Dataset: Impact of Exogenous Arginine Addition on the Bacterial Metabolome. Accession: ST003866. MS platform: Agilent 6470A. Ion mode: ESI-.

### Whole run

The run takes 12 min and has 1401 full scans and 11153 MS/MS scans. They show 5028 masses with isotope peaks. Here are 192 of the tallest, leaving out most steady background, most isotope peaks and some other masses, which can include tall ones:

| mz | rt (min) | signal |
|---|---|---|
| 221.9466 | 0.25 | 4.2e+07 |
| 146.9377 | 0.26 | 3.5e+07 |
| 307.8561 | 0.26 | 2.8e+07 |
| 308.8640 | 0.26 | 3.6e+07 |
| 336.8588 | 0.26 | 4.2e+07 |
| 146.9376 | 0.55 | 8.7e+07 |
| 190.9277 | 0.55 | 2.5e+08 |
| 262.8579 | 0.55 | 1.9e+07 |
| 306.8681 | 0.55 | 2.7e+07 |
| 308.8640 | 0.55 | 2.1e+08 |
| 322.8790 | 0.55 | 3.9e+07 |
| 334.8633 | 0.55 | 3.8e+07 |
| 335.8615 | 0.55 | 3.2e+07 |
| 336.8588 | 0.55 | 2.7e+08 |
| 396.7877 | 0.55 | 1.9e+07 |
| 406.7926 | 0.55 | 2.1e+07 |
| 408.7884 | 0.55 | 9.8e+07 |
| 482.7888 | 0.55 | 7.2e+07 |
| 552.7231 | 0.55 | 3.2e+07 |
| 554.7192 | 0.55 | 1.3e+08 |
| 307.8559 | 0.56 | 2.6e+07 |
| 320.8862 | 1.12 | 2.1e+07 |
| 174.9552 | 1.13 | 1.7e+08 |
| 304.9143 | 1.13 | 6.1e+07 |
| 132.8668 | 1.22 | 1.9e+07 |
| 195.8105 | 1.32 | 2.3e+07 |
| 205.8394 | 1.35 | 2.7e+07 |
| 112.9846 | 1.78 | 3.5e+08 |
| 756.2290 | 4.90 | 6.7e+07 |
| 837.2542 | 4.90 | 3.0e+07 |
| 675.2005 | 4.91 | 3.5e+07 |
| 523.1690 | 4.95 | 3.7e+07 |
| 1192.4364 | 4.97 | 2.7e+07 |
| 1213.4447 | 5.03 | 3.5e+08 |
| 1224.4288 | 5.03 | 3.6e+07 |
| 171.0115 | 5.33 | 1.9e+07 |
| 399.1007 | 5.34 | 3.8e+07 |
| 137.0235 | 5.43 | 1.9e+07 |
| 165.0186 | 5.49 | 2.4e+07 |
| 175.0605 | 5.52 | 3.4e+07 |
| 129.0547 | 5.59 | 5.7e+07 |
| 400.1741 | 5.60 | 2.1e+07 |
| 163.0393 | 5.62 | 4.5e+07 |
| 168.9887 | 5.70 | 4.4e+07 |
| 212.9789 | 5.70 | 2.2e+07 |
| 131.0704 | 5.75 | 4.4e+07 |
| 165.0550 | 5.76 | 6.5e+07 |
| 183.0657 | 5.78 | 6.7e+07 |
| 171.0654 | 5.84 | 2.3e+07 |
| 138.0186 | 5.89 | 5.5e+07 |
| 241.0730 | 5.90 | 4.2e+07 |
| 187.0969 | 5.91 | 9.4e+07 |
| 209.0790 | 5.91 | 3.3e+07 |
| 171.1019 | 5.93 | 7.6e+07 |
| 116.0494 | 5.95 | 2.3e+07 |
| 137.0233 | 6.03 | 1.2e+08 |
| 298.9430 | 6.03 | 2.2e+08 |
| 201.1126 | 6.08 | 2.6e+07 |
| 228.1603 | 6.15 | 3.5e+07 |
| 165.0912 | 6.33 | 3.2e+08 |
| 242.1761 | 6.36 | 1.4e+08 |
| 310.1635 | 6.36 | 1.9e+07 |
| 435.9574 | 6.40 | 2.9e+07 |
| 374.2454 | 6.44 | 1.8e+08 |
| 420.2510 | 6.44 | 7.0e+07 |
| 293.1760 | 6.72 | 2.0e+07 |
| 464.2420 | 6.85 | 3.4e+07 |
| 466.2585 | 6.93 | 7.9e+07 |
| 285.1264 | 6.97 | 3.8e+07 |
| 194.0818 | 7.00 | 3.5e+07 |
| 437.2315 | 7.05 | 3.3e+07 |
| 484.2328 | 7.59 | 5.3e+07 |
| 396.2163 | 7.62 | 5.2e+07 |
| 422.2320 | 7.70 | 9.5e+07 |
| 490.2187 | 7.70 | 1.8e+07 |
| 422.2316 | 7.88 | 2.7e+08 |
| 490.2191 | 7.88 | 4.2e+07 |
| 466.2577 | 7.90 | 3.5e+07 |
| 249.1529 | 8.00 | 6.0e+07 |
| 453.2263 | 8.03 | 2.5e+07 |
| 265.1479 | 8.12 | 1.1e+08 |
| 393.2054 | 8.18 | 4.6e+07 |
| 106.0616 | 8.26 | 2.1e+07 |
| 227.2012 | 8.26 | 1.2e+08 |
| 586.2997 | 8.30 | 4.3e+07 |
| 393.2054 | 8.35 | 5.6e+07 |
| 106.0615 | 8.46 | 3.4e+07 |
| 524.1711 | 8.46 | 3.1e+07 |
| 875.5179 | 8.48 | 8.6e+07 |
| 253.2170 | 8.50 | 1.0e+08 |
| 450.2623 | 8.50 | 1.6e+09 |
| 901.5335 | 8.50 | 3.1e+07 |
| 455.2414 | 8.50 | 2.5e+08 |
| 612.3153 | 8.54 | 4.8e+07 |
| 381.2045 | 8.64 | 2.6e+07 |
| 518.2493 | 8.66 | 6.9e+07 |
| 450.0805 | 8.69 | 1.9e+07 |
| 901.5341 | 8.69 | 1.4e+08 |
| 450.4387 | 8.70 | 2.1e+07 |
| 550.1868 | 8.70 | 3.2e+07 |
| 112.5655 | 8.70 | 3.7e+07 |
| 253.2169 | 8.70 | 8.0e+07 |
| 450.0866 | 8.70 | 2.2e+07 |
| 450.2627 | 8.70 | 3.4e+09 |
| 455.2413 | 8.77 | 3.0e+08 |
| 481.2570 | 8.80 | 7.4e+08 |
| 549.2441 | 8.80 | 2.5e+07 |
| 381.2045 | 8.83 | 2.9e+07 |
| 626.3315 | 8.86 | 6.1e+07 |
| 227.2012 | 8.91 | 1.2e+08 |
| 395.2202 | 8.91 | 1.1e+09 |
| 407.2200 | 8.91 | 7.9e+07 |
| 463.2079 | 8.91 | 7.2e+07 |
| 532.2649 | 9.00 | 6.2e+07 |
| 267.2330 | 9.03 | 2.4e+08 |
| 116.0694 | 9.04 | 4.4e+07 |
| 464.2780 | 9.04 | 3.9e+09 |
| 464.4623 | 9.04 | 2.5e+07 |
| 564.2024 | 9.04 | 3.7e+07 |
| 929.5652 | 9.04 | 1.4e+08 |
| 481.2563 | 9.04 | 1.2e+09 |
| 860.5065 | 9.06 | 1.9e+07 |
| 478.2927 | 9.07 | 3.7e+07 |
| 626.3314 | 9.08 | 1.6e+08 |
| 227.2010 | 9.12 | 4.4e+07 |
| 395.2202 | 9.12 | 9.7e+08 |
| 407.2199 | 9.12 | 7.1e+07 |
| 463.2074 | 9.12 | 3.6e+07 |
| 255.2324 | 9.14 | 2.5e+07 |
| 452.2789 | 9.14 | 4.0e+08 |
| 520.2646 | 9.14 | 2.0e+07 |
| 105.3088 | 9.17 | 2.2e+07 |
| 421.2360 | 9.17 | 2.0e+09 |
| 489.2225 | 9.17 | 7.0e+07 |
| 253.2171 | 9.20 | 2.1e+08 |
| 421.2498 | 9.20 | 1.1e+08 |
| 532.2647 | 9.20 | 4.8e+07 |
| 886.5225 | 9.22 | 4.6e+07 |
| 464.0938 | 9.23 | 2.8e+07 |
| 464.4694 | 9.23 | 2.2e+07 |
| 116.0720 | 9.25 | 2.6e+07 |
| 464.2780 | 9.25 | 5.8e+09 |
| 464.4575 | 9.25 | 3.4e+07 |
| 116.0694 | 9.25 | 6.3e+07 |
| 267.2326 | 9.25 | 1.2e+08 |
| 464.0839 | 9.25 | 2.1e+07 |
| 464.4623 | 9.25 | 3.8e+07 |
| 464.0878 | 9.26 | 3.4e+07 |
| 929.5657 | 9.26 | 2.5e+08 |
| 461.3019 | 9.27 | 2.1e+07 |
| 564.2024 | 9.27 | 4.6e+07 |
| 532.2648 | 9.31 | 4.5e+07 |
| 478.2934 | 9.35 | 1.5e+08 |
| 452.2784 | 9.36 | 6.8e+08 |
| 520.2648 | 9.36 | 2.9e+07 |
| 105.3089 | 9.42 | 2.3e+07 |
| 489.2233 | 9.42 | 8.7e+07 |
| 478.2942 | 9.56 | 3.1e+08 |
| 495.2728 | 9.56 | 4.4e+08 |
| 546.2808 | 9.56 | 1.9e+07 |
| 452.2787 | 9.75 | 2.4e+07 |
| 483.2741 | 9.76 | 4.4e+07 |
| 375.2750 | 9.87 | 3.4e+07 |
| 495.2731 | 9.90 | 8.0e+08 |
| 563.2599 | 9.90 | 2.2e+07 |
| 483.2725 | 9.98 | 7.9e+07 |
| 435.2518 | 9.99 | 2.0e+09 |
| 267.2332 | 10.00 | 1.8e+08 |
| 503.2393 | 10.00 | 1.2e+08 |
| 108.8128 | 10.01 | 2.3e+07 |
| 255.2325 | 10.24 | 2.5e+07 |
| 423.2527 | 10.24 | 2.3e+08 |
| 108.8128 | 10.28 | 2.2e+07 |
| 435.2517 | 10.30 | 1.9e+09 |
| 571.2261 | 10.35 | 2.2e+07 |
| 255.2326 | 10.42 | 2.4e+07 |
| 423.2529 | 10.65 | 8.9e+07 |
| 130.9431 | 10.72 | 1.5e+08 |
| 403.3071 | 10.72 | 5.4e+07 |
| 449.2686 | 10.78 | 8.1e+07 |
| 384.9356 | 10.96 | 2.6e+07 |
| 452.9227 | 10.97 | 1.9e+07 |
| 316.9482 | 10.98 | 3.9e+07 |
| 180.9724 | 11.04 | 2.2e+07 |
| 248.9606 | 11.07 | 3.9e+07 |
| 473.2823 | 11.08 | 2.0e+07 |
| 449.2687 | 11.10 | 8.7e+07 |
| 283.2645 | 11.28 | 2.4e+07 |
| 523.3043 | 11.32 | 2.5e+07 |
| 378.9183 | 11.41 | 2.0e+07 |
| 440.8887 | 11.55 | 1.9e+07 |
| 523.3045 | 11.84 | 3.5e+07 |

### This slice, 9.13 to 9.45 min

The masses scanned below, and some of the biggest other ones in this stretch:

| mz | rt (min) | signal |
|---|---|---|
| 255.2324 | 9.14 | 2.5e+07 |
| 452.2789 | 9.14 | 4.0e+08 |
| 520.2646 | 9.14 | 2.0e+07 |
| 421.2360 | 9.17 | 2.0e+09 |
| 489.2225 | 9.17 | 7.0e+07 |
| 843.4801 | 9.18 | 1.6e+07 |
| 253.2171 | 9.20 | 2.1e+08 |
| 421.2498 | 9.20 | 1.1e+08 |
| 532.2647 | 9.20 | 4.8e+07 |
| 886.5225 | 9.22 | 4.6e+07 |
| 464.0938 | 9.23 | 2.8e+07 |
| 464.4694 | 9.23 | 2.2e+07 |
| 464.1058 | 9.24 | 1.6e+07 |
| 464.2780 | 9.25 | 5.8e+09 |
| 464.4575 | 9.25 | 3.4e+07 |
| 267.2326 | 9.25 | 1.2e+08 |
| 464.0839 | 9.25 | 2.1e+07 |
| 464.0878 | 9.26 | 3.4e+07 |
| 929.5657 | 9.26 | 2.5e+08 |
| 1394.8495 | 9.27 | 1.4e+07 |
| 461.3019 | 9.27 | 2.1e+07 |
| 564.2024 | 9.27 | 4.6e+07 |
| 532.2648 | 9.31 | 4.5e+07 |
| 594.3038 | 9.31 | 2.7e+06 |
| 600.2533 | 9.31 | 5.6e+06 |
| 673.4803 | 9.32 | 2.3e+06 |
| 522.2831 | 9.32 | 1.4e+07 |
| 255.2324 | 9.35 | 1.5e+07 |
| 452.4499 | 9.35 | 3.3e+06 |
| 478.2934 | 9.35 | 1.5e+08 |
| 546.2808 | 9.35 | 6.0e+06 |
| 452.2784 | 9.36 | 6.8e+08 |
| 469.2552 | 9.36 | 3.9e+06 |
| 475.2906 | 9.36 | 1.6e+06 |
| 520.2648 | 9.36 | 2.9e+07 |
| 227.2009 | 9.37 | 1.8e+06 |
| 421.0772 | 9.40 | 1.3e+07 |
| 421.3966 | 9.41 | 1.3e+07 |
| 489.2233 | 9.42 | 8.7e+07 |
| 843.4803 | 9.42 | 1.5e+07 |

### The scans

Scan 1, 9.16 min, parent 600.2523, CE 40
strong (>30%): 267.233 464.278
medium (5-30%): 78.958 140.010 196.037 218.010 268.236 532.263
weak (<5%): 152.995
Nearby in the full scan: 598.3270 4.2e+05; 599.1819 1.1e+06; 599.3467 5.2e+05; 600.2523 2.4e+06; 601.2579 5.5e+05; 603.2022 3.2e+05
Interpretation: Likely formula C26H46NO11P ([M+Na-2H]-, ion C26H44NNaO11P-). Another ion of the same compound would help confirm this. Confidence 0.87.

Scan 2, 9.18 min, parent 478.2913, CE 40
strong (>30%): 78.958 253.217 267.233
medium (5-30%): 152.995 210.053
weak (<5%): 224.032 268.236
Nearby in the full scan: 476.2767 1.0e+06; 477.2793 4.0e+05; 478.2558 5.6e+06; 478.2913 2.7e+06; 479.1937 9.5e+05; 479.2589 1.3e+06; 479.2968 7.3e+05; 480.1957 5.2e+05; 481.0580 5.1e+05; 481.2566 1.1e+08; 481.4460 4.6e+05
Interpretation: Likely formula C23H46NO7P ([M-H]-, ion C23H45NO7P-). Confidence 0.79. The spectrum may be mixed.
Candidates for C23H46NO7P [M-H]-, with the chance of each: CCCCCCCC=CCCCCCCCC(=O)OCC(O)COP(=O)(O)OCCNC (in silico): 0.13 | CCCCCCC1CC1CCCCCCCC(=O)OCC(O)COP(=O)(O)OCCNC (in silico): 0.03 | not listed: 0.84

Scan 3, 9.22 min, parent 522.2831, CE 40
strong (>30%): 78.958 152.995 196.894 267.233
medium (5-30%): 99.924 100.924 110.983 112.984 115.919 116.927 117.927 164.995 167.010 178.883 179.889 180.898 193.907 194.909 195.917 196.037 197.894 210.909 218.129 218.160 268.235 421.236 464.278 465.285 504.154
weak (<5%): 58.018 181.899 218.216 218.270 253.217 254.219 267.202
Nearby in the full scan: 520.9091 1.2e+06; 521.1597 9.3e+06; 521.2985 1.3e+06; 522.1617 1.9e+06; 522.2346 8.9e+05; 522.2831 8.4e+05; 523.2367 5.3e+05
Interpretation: Composition C24H45NO9P-; not identified further. Confidence 0.95. Class: Glycerophospholipids. Another ion of the same compound would help confirm this.

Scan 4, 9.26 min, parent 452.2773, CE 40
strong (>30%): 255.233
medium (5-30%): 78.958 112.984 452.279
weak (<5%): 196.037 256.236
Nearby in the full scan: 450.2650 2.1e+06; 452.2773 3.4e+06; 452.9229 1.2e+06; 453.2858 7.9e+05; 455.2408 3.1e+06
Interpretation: Lipid: LPE 16:0 (C21H44NO7P, [M-H]-).

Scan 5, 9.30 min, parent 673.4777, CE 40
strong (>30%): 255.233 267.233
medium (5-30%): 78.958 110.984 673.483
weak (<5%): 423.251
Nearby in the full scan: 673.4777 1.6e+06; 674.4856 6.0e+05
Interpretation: Likely formula C37H71O8P ([M-H]-, ion C37H70O8P-). Confidence 0.99.
Candidates for C37H71O8P [M-H]-, with the chance of each: CCCCCCCC=CCCCCCCCC(=O)OC(COC(=O)CCCCCCCCCCCCCCC)COP(=O)(O)OC: 0.16 | not listed: 0.84

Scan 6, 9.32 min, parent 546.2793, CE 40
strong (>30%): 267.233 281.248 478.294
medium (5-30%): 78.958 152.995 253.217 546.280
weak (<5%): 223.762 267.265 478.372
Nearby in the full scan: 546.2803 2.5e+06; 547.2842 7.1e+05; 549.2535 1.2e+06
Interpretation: Appears at about the same time as scan 2, and together they fit one molecule, C23H46NO7P, as [M-H]- there and [M-H+HCOONa]- here. Tentatively the lipid LPE 18:1 (C23H46NO7P, [M-H+HCOONa]-). Another ion of the same compound would help confirm this. Confidence 0.51.

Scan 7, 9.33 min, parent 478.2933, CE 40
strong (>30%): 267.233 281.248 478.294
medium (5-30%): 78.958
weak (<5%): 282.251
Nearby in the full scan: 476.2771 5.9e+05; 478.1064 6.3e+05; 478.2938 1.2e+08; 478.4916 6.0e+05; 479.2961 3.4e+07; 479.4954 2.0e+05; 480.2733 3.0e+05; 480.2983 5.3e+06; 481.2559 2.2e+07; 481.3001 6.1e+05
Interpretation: Appears at about the same time as scan 6, and together they fit one molecule, C23H46NO7P, as [M-H+HCOONa]- there and [M-H]- here. Lipid: LPE 18:1 (C23H46NO7P, [M-H]-). Double-bond position and branching are not determined.

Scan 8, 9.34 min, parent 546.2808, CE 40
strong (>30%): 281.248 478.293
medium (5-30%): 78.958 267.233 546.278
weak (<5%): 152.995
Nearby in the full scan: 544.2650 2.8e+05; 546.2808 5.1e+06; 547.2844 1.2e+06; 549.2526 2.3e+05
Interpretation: Comes out with scan 7, and the two masses fit one molecule, C23H46NO7P, as [M-H]- there and [M-H+HCOONa]- here. Tentatively the lipid LPE 18:1 (C23H46NO7P, [M-H+HCOONa]-). Another ion of the same compound would help confirm this. Confidence 0.51.

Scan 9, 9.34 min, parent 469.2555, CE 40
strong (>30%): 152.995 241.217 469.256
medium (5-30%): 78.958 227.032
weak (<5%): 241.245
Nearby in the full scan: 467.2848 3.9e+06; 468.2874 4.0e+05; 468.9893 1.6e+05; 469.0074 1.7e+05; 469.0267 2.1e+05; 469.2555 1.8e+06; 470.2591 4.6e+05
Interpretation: LPG 15:0, C21H43O9P, [M-H]-; lysophosphatidylglycerol by its class-specific fragments. Branching and the place of the chain on the backbone are not determined.

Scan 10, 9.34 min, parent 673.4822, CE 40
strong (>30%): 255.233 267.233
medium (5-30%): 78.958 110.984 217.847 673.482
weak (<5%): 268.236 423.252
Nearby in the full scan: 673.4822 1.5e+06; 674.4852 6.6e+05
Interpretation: Likely formula C37H71O8P ([M-H]-, ion C37H70O8P-). Confidence 0.98. Class: Glycerophospholipids.
Candidates for C37H71O8P [M-H]-, with the chance of each: CCCCCCCC=CCCCCCCCC(=O)OC(COC(=O)CCCCCCCCCCCCCCC)COP(=O)(O)OC: 0.16 | not listed: 0.84

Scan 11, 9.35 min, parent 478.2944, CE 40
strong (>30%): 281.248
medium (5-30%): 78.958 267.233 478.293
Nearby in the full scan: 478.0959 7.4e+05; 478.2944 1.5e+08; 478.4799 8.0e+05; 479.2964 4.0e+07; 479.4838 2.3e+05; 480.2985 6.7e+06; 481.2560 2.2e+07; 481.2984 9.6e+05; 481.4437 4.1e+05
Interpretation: Appears at about the same time as scan 6, and together they fit one molecule, C23H46NO7P, as [M-H+HCOONa]- there and [M-H]- here. [M-H]- of LPE 18:1, C23H46NO7P (rule-based lipid annotation). The chain is known only by its carbons and double bonds.

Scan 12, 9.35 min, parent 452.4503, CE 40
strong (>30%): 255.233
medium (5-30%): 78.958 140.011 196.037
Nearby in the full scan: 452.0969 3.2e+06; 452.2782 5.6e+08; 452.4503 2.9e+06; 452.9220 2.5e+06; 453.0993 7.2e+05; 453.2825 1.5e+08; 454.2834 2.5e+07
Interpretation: Formula candidates: C29H58NO2- 0.32. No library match. The spectrum may be mixed.

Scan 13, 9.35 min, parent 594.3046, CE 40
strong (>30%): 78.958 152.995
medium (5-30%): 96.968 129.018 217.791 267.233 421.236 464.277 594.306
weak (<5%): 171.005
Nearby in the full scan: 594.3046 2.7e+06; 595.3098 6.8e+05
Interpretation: Likely formula C27H50NO11P ([M-H]-, ion C27H49NO11P-). Confidence 0.96. Class: Glycerophospholipids.

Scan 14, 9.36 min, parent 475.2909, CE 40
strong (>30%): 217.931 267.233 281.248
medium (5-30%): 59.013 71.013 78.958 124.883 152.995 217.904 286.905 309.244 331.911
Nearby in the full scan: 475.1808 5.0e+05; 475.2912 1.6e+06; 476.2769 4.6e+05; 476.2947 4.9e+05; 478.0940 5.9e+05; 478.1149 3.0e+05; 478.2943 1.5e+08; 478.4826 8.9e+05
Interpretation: Best ion formula, uncertain: C24H43O9-. Confidence 0.67.

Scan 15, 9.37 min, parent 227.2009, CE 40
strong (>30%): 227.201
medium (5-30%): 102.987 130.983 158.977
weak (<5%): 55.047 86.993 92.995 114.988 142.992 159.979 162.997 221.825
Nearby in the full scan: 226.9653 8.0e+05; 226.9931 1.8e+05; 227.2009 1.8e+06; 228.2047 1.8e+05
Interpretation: Best ion formula, uncertain: C14H27O2-. This scan alone may not settle the call.

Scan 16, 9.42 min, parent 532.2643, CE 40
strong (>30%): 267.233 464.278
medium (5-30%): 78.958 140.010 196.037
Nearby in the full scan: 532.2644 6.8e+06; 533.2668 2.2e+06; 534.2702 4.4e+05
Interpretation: Best ion formula, uncertain: C25H43NO9P-. Another ion of the same compound would help confirm this. Confidence 0.69.

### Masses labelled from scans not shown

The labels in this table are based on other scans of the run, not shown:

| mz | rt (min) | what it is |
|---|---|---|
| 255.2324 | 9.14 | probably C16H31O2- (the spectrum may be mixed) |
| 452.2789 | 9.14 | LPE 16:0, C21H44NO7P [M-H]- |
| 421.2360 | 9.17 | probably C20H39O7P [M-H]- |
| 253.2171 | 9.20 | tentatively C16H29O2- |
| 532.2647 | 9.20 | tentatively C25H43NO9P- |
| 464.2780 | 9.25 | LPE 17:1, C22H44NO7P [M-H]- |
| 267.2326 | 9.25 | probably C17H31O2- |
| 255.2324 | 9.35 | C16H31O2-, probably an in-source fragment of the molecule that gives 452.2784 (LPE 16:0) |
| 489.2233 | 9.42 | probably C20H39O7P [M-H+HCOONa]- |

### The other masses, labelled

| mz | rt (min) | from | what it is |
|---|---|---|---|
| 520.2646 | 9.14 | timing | probably [M-H+HCOONa]- of the molecule that gives 452.2789 (LPE 16:0) |
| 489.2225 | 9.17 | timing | probably [M-H+HCOONa]- of the molecule that gives 421.2360 (C20H39O7P) |
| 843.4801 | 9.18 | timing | probably [2M-H]- of the molecule that gives 421.2360 (C20H39O7P) |
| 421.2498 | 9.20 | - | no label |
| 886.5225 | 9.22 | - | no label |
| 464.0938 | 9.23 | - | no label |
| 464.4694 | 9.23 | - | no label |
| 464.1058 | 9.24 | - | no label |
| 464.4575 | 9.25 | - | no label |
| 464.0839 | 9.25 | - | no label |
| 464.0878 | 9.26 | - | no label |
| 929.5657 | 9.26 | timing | probably [2M-H]- of the molecule that gives 464.2780 (LPE 17:1) |
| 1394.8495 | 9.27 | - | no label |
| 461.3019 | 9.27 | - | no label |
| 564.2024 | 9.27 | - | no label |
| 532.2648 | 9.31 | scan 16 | tentatively C25H43NO9P- |
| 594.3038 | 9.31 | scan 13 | probably C27H50NO11P [M-H]- |
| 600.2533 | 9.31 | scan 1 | probably C26H46NO11P [M+Na-2H]- |
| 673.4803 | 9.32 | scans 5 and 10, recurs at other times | probably C37H71O8P [M-H]- (perhaps background, or a peak's tail) |
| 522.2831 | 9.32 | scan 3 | probably C24H45NO9P- |
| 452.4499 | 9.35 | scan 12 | no label |
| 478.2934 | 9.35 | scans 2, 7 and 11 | LPE 18:1, C23H46NO7P [M-H]- |
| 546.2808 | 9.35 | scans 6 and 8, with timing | probably [M-H+HCOONa]- of the molecule that gives 478.2934 (LPE 18:1) |
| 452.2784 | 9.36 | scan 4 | LPE 16:0, C21H44NO7P [M-H]- |
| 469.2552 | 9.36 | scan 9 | LPG 15:0, C21H43O9P [M-H]- |
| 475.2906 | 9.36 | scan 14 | tentatively C24H43O9- |
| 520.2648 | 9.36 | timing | probably [M-H+HCOONa]- of the molecule that gives 452.2784 (LPE 16:0) |
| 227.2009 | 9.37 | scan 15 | tentatively C14H27O2- |
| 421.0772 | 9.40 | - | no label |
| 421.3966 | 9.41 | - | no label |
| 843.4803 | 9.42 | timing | probably [2M-H]- of the molecule that gives 489.2233 (C20H39O7P) |

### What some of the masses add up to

- At 9.14 min, 2 masses probably come from one molecule, LPE 16:0 (C21H44NO7P): 452.2789 [M-H]- and 520.2646 [M-H+HCOONa]-.
- At 9.17 min, 3 masses probably come from one molecule, C20H39O7P: 421.2360 [M-H]-, 489.2225 [M-H+HCOONa]- and 843.4801 [2M-H]-.
- At 9.25 min, 2 masses probably come from one molecule, LPE 17:1 (C22H44NO7P): 464.2780 [M-H]- and 929.5657 [2M-H]-.
- At 9.35 min, 2 masses probably come from one molecule, LPE 18:1 (C23H46NO7P): 478.2934 [M-H]- and 546.2808 [M-H+HCOONa]-.
- At 9.36 min, 3 masses probably come from one molecule, LPE 16:0 (C21H44NO7P): 452.2784 [M-H]-, 520.2648 [M-H+HCOONa]- and 255.2324 fragment.
- At 9.42 min, 2 masses probably come from one molecule, C20H39O7P: 489.2233 [M-H+HCOONa]- and 843.4803 [2M-H]-.